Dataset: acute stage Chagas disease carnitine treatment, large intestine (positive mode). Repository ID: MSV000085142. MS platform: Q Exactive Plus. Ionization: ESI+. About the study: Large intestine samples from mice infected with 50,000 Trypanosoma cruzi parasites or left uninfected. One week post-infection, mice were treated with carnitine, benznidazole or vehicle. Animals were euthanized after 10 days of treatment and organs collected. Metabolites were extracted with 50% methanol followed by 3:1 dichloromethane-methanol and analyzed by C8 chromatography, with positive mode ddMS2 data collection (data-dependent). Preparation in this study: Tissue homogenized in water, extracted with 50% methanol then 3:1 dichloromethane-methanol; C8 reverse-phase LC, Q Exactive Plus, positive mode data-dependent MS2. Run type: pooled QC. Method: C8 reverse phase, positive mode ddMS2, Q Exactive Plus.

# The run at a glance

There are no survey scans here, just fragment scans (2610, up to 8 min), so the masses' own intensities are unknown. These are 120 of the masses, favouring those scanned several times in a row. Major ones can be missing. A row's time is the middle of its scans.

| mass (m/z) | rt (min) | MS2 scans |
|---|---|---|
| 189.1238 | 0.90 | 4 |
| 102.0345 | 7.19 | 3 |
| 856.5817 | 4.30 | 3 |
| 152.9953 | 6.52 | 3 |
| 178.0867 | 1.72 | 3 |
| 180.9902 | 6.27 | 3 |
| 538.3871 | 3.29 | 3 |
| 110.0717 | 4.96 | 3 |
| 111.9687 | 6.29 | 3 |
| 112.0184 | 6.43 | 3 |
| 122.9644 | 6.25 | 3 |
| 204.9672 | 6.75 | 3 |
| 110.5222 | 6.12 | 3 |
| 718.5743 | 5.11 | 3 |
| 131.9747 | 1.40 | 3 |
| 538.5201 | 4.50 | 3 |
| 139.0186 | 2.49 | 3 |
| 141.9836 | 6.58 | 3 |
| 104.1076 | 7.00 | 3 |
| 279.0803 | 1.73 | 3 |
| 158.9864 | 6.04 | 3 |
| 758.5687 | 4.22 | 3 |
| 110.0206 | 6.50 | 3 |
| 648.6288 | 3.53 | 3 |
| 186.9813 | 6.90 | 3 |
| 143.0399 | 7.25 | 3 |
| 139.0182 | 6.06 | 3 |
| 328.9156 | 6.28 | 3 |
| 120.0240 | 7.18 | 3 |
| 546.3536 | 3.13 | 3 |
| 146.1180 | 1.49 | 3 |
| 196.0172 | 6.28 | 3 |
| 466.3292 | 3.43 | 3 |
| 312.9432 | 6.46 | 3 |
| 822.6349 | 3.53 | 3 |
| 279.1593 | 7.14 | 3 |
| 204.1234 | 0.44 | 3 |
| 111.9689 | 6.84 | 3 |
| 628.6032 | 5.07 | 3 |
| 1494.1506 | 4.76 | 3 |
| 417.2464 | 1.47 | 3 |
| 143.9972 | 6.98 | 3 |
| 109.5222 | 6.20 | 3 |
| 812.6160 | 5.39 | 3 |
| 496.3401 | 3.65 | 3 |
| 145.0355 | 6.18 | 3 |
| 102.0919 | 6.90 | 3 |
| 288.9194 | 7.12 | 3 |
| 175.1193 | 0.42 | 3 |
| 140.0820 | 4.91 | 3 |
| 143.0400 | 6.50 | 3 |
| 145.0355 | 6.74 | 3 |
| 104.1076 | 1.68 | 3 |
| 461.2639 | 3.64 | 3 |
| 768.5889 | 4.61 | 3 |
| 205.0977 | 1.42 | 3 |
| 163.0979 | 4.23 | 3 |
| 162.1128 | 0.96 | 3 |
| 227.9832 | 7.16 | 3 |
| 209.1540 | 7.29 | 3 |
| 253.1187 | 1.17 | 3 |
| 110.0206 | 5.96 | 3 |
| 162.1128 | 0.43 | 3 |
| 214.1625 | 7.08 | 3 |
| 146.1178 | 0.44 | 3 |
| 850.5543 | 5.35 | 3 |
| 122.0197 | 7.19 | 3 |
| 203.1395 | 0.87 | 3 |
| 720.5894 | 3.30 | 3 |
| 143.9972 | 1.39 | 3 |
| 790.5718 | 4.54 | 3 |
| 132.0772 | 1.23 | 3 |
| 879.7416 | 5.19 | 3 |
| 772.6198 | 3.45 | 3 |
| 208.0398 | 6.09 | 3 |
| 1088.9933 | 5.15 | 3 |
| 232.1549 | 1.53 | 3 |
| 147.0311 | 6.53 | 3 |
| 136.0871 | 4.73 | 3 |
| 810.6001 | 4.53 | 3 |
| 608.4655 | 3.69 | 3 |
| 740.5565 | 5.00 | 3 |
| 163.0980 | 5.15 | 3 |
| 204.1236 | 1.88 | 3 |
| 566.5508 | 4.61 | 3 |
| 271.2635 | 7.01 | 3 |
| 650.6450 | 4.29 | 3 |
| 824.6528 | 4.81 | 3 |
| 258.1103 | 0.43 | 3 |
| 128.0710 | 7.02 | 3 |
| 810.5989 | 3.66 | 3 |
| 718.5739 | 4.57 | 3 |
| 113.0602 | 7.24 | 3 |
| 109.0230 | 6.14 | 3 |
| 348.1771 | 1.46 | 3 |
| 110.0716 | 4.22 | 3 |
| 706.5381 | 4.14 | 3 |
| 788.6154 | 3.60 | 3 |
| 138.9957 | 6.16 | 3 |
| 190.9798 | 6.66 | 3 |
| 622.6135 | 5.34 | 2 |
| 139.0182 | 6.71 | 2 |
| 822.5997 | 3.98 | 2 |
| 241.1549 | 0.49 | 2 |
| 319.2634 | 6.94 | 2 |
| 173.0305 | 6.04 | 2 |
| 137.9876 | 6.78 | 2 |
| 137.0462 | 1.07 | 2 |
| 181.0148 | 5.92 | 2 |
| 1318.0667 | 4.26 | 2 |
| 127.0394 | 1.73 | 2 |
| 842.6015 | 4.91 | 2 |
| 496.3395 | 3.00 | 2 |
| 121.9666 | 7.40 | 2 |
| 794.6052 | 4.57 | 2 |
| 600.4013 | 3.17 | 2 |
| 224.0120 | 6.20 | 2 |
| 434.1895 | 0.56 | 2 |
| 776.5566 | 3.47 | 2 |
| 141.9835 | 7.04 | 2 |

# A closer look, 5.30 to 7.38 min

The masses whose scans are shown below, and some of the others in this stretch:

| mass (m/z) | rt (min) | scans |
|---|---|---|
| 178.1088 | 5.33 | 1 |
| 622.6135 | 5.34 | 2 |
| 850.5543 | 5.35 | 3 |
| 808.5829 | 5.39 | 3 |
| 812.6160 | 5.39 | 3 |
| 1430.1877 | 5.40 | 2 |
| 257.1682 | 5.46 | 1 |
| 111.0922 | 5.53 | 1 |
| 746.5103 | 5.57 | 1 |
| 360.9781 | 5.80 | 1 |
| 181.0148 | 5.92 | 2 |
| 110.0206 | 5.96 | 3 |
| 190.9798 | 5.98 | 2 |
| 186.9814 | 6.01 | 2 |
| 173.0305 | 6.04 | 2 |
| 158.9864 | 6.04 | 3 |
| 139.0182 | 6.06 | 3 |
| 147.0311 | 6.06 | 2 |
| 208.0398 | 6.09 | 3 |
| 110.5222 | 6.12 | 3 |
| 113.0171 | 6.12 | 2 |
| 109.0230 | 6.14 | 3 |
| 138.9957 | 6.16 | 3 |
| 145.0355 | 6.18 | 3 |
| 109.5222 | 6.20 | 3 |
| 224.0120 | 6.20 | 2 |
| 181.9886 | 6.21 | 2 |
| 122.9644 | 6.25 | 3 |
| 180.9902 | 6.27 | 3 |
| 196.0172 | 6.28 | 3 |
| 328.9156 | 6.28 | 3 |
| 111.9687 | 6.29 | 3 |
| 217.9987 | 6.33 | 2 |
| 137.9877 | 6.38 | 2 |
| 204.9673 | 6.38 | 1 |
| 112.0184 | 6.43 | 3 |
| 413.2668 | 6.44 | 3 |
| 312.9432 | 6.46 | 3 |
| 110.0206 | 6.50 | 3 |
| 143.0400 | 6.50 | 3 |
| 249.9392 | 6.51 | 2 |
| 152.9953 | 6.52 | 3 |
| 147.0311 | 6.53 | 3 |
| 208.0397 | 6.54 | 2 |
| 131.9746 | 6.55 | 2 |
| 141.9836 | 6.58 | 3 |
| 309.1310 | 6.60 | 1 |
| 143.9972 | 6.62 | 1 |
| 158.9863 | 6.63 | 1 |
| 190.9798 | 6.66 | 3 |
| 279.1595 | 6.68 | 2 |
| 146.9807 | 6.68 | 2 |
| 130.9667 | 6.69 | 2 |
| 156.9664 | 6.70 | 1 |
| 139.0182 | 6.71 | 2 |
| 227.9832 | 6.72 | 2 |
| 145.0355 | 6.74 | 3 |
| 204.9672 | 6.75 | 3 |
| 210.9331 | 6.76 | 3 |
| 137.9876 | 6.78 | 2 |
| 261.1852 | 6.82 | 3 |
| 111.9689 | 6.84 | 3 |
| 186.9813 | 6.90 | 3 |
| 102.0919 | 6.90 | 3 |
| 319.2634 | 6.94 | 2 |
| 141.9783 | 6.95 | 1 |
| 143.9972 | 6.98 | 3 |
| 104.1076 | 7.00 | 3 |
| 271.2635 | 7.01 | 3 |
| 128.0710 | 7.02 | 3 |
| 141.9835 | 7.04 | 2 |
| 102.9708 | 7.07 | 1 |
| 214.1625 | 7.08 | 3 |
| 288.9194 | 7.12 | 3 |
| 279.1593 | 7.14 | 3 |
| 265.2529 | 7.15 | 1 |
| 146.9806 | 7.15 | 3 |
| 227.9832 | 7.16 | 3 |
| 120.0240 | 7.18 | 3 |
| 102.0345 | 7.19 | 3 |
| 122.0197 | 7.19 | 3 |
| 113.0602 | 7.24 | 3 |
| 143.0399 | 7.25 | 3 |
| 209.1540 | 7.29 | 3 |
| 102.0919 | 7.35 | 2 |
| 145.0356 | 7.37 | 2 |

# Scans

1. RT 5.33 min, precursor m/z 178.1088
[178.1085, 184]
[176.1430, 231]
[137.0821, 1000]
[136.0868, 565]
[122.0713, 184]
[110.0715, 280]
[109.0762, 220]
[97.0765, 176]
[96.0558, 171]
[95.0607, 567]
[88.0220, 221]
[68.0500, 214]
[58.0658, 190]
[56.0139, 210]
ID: Composition C8H12N5+; not identified further.
Fragment ions: 58.0658 C3H8N+; 68.0500 C4H6N+; 95.0607 C5H7N2+ (loss of C3H5N3); 96.0558 C4H6N3+ (loss of C4H6N2); 97.0765 C5H9N2+ (loss of C3H3N3); 109.0762 C6H9N2+ (loss of C2H3N3); 110.0715 C5H8N3+ (loss of C3H4N2); 122.0713 C6H8N3+ (loss of C2H4N2); 136.0868 C7H10N3+ (loss of CH2N2); 137.0821 C6H9N4+ (loss of C2H3N); 178.1085 C8H12N5+ precursor

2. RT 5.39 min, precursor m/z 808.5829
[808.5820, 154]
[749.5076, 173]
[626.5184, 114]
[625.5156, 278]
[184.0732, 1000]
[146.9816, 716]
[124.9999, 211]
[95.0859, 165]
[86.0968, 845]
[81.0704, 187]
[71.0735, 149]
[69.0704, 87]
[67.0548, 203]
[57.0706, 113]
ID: Best ion formula, uncertain: C44H84NNaO8P+.
Fragment ions: 57.0706 C4H9+; 67.0548 C5H7+; 69.0704 C5H9+; 81.0704 C6H9+; 86.0968 C5H12N+; 95.0859 C7H11+; 146.9816 C2H5NaO4P+; 749.5076 C41H75NaO8P+ (loss of C3H9N); 808.5820 C44H84NNaO8P+ precursor

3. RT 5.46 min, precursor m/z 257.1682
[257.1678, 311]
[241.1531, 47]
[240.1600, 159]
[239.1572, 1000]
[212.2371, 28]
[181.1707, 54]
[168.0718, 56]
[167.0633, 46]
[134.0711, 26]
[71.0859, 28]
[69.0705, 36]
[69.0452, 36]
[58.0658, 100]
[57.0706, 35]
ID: Best ion formula, uncertain: C13H25N2OS+.
Fragment ions: 58.0658 C3H8N+; 181.1707 C11H21N2+ (loss of C2H4OS); 239.1572 C13H23N2S+ (loss of H2O); 257.1678 C13H25N2OS+ precursor

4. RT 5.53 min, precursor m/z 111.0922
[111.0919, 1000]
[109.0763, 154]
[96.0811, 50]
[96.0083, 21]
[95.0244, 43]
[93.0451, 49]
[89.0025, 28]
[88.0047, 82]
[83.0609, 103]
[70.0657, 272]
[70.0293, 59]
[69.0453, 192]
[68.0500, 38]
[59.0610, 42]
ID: Composition C6H11N2+; not identified further.
Fragment ions: 59.0610 C2H7N2+ (loss of C4H4); 68.0500 C4H6N+ (loss of C2H5N); 69.0453 C3H5N2+ (loss of C3H6); 70.0657 C4H8N+ (loss of C2H3N); 83.0609 C4H7N2+ (loss of C2H4); 111.0919 C6H11N2+ precursor

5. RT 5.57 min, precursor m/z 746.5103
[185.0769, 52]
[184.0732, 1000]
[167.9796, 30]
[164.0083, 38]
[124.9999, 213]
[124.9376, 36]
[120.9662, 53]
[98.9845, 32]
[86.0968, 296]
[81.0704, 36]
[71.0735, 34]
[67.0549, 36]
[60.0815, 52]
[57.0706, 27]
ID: Composition C41H74NNaO7P+; not identified further. Likely class: Glycerophospholipids. Another ion of the same compound would help confirm this.
Fragment ions: 60.0815 C3H10N+; 86.0968 C5H12N+

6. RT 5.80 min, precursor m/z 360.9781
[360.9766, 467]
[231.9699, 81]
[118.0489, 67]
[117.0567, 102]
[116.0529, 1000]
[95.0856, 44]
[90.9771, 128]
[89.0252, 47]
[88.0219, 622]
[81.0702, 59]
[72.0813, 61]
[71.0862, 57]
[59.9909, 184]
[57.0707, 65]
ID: Low-mass fragments fit 81.0702 C6H9+, 72.0813 C4H10N+, 71.0862 C5H11+, 57.0707 C4H9+. No formula scored well. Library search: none.

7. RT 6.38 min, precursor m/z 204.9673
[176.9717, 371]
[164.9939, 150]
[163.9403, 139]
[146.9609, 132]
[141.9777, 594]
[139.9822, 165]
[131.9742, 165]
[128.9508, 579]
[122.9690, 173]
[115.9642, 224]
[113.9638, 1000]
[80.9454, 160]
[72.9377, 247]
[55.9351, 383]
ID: Reads as inorganic or metal-containing ion.

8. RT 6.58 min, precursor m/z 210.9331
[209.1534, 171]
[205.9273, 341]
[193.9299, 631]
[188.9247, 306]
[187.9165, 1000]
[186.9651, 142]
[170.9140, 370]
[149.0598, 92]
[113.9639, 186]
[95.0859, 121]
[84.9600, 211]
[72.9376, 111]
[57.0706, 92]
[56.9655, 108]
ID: Reads as inorganic or metal-containing ion. This scan alone may not settle the call.

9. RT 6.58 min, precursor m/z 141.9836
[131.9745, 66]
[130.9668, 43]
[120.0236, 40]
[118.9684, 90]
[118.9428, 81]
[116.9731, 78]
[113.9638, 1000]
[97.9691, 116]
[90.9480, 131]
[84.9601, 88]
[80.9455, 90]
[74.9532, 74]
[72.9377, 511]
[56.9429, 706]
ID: Reads as inorganic or metal-containing ion.

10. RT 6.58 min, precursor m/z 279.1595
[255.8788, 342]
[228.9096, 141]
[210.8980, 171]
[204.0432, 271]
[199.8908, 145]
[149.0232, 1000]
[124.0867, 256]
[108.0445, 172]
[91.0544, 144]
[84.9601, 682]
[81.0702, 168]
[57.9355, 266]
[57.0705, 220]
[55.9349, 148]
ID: C16H23O4+; most likely C16H22O4 as [M+H]+. No structure assigned. Much of the strong signal is not assigned to this ion.

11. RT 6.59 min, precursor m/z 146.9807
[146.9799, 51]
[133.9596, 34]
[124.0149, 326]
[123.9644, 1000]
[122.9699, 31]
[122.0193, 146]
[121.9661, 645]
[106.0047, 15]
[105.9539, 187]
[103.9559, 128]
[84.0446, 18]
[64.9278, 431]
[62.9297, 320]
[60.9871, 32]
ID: Reads as inorganic or metal-containing ion.

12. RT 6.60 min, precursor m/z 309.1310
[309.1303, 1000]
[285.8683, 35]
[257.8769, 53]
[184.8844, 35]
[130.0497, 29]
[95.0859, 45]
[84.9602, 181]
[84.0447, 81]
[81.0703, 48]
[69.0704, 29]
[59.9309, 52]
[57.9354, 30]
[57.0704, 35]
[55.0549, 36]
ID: Low-mass fragments fit 130.0497 C5H8NO3+, 95.0859 C7H11+, 84.0447 C4H6NO+, 81.0703 C6H9+, 69.0704 C5H9+, 57.0704 C4H9+, 55.0549 C4H7+. No formula scored well. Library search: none.

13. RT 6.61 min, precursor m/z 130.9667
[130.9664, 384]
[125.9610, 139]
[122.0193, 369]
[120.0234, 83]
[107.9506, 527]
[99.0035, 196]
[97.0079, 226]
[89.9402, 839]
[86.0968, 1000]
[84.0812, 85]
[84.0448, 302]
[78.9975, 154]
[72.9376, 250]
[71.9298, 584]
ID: Probably not a sample metabolite as such: iron adduct ion, FeC2H5NO2+.

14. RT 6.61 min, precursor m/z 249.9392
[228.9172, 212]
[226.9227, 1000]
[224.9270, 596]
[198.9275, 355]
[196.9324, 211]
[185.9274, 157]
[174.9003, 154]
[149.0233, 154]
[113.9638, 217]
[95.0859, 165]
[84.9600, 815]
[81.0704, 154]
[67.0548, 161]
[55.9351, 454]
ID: Reads as inorganic or metal-containing ion.

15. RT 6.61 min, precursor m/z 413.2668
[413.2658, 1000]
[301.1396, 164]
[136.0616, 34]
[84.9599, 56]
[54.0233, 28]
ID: Best ion formula, uncertain: C24H38NaO4+.

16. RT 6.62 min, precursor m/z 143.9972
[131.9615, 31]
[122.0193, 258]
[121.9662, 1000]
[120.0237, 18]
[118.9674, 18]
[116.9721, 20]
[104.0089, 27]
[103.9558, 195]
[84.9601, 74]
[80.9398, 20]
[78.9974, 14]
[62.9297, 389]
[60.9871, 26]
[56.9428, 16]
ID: Reads as inorganic or metal-containing ion. This scan alone may not settle the call.

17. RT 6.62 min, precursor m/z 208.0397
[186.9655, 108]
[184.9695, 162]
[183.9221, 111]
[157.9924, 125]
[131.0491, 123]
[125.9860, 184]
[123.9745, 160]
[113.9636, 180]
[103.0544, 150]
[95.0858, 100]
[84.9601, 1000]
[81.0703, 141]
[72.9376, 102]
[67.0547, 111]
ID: Reads as inorganic or metal-containing ion. This scan alone may not settle the call.

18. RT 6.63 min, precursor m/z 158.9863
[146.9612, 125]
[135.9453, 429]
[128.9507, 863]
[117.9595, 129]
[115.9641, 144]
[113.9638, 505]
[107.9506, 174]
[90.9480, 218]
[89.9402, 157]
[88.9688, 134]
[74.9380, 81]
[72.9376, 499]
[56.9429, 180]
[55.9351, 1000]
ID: Reads as inorganic or metal-containing ion.

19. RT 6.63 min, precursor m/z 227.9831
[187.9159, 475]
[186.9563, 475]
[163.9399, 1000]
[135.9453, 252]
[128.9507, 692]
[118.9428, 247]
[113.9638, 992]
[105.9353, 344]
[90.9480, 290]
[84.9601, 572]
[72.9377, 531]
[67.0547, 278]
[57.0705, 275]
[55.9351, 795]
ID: Reads as inorganic or metal-containing ion.

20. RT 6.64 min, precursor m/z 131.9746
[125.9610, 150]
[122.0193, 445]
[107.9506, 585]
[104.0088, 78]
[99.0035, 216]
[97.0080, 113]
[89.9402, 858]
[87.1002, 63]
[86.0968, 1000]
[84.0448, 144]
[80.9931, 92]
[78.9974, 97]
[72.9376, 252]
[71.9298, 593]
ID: No formula scored well. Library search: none.

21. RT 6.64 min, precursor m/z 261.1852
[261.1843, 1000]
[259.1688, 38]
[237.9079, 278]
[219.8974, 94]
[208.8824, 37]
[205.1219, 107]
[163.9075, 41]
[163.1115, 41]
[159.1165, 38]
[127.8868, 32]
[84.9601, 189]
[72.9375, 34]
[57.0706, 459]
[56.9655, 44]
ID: Composition C17H25O2+; not identified further. This scan alone may not settle the call.
Fragment ions: 57.0706 C4H9+; 159.1165 C12H15+; 163.1115 C11H15O+ (loss of C6H10O); 205.1219 C13H17O2+ (loss of C4H8); 261.1843 C17H25O2+ precursor
Structure candidates for C17H24O2 [M+H]+, most likely first: CC(=O)c1cc(C(C)(C)C)c(C=O)c(C(C)(C)C)c1 (in silico) (0.08); 3-(3,5-ditert-butyl-4-hydroxyphenyl)prop-1-en-1-one, CC(C)(C)c1cc(CC=C=O)cc(C(C)(C)C)c1O (0.06); other (0.86)

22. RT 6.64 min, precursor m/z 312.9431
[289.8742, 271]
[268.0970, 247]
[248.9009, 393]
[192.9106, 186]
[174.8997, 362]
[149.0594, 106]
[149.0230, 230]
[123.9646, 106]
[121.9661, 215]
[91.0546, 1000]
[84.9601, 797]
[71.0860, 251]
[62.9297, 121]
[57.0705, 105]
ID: Reads as inorganic or metal-containing ion. This scan alone may not settle the call.

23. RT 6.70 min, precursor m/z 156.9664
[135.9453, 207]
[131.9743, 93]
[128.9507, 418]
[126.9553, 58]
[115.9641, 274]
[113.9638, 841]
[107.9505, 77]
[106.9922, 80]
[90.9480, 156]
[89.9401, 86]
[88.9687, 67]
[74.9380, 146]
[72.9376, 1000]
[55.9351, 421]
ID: Reads as inorganic or metal-containing ion.

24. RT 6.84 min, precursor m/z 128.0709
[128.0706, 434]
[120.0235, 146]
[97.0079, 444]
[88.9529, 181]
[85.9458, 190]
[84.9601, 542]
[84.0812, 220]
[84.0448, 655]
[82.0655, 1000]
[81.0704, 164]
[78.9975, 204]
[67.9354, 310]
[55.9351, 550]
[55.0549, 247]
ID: Best ion formula, uncertain: C6H10NO2+. The call may need more than this one scan.

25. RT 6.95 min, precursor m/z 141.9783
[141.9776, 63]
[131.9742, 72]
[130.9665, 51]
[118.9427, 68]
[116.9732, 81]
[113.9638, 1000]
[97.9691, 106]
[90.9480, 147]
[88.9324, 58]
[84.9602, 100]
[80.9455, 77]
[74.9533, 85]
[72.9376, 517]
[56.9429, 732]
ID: Reads as inorganic or metal-containing ion.

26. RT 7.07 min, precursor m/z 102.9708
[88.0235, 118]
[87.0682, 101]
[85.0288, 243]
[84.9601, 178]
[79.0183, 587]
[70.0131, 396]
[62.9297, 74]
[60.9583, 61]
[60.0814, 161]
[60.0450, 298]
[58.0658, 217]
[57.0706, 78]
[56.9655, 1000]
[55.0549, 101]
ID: Mass differences fit H2O to 84.9601, CH2O2 to 56.9655. No formula scored well. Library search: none.

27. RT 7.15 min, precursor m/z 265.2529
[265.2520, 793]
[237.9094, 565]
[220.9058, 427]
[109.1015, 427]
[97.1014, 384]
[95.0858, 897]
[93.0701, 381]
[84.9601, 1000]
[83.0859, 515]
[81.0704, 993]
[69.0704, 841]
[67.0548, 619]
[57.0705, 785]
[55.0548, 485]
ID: Composition C18H33O+; not identified further.
Fragment ions: 55.0548 C4H7+; 57.0705 C4H9+; 67.0548 C5H7+; 69.0704 C5H9+; 81.0704 C6H9+; 83.0859 C6H11+; 93.0701 C7H9+; 95.0858 C7H11+; 97.1014 C7H13+; 109.1015 C8H13+; 265.2520 C18H33O+ precursor

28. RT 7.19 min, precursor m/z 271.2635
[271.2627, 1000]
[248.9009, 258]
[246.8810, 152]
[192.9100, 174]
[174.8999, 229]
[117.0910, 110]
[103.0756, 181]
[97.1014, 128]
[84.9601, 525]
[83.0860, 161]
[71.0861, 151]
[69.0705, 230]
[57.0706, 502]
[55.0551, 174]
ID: C17H35O2+; most likely C17H34O2 as [M+H]+. No structure assigned. Likely class: Fatty Acyls.
Fragment ions: 55.0551 C4H7+; 57.0706 C4H9+; 69.0705 C5H9+; 71.0861 C5H11+; 83.0860 C6H11+; 97.1014 C7H13+; 103.0756 C5H11O2+; 117.0910 C6H13O2+; 271.2627 C17H35O2+ precursor

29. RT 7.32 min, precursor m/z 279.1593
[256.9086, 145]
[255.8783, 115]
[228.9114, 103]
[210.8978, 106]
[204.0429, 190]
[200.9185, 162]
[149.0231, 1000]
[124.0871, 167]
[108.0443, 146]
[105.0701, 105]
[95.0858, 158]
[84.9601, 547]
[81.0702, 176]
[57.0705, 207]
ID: C16H23O4+; most likely C16H22O4 as [M+H]+. No structure assigned.

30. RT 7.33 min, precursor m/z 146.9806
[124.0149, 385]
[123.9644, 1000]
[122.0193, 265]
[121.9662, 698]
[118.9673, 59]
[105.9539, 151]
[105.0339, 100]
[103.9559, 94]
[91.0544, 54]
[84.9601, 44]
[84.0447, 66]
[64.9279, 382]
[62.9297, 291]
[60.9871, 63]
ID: Reads as inorganic or metal-containing ion. This scan alone may not settle the call.

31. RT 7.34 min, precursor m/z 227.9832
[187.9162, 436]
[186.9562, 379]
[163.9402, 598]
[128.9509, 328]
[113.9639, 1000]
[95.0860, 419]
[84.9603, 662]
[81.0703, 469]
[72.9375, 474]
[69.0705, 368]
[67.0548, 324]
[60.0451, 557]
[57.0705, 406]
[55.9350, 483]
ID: Probably not a sample metabolite as such: iron adduct ion, FeC7H7N3ONa+.

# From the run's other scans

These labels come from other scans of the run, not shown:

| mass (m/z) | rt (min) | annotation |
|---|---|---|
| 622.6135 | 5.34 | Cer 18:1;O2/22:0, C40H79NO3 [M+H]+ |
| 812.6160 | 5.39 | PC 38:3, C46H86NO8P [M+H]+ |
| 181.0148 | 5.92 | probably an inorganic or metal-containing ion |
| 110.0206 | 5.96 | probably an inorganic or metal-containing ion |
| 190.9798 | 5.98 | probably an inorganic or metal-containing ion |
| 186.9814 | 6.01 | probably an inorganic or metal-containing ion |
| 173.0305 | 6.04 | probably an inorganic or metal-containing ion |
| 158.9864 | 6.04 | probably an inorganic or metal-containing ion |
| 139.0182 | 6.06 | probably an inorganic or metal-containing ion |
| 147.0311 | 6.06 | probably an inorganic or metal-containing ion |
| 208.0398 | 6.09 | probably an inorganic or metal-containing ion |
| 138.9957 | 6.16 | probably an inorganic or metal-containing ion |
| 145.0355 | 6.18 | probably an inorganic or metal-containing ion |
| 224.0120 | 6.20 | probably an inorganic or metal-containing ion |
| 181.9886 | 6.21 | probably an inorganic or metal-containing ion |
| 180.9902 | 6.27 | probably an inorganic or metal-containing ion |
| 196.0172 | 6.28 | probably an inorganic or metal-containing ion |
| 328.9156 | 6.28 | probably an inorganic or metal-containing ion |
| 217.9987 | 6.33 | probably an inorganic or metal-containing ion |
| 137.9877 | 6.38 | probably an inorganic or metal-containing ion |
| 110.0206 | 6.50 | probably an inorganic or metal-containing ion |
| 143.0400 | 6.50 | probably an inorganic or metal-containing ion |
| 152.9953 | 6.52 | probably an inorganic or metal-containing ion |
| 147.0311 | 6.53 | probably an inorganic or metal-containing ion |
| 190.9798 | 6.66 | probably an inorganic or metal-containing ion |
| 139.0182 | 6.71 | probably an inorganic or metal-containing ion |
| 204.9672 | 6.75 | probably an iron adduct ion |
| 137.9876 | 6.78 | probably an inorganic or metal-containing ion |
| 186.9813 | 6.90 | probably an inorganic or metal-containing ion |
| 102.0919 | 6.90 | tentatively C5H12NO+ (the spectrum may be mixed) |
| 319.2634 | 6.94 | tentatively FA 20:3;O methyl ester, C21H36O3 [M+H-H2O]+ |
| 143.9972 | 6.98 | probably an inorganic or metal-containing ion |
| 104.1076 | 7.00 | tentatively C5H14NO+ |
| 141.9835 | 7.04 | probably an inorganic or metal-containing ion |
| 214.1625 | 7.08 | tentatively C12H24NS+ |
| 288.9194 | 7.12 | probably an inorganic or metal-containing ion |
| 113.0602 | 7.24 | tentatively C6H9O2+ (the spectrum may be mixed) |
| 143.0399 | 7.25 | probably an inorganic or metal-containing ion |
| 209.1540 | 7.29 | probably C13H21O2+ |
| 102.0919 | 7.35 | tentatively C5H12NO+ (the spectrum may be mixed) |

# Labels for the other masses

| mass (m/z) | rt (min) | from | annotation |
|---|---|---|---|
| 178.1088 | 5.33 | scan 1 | C8H12N5+ |
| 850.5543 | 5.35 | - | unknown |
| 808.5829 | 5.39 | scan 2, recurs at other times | tentatively C44H84NNaO8P+ (perhaps background, or a peak's tail) |
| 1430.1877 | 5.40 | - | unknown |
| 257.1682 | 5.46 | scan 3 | tentatively C13H25N2OS+ |
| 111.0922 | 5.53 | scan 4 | C6H11N2+ |
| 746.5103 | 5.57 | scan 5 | probably C41H74NNaO7P+ |
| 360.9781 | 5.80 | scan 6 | unknown |
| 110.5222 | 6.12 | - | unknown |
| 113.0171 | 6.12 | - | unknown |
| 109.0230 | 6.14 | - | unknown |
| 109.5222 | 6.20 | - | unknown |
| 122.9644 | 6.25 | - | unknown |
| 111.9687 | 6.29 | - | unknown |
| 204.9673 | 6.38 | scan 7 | probably an inorganic or metal-containing ion |
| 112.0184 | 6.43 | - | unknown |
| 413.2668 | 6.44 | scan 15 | tentatively C24H38NaO4+ |
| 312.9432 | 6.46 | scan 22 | probably an inorganic or metal-containing ion |
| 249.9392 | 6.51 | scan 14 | probably an inorganic or metal-containing ion |
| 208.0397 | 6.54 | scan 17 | probably an inorganic or metal-containing ion |
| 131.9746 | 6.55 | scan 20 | unknown |
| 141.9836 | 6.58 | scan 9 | probably an inorganic or metal-containing ion |
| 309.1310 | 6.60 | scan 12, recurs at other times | unknown (perhaps background, or a peak's tail) |
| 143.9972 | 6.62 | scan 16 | probably an inorganic or metal-containing ion |
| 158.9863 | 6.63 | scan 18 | probably an inorganic or metal-containing ion |
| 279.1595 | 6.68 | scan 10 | probably C16H22O4 [M+H]+ (the spectrum may be mixed) |
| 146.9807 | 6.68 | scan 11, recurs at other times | probably an inorganic or metal-containing ion (perhaps background, or a peak's tail) |
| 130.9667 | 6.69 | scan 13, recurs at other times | probably an iron adduct ion (perhaps background, or a peak's tail) |
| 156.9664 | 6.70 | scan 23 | probably an inorganic or metal-containing ion |
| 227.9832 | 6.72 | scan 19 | probably an inorganic or metal-containing ion |
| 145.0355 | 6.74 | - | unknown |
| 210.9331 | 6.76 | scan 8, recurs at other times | probably an inorganic or metal-containing ion (perhaps background, or a peak's tail) |
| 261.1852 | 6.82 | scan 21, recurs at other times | probably C17H25O2+ (perhaps background, or a peak's tail) |
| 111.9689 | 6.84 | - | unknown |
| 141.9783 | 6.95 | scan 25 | probably an inorganic or metal-containing ion |
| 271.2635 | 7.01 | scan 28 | probably C17H34O2 [M+H]+ |
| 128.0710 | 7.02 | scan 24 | tentatively C6H10NO2+ |
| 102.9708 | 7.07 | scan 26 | unknown |
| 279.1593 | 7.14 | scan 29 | probably C16H22O4 [M+H]+ |
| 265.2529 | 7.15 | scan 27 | C18H33O+ |
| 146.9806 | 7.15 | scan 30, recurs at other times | probably an inorganic or metal-containing ion (perhaps background, or a peak's tail) |
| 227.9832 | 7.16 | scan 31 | probably an iron adduct ion |
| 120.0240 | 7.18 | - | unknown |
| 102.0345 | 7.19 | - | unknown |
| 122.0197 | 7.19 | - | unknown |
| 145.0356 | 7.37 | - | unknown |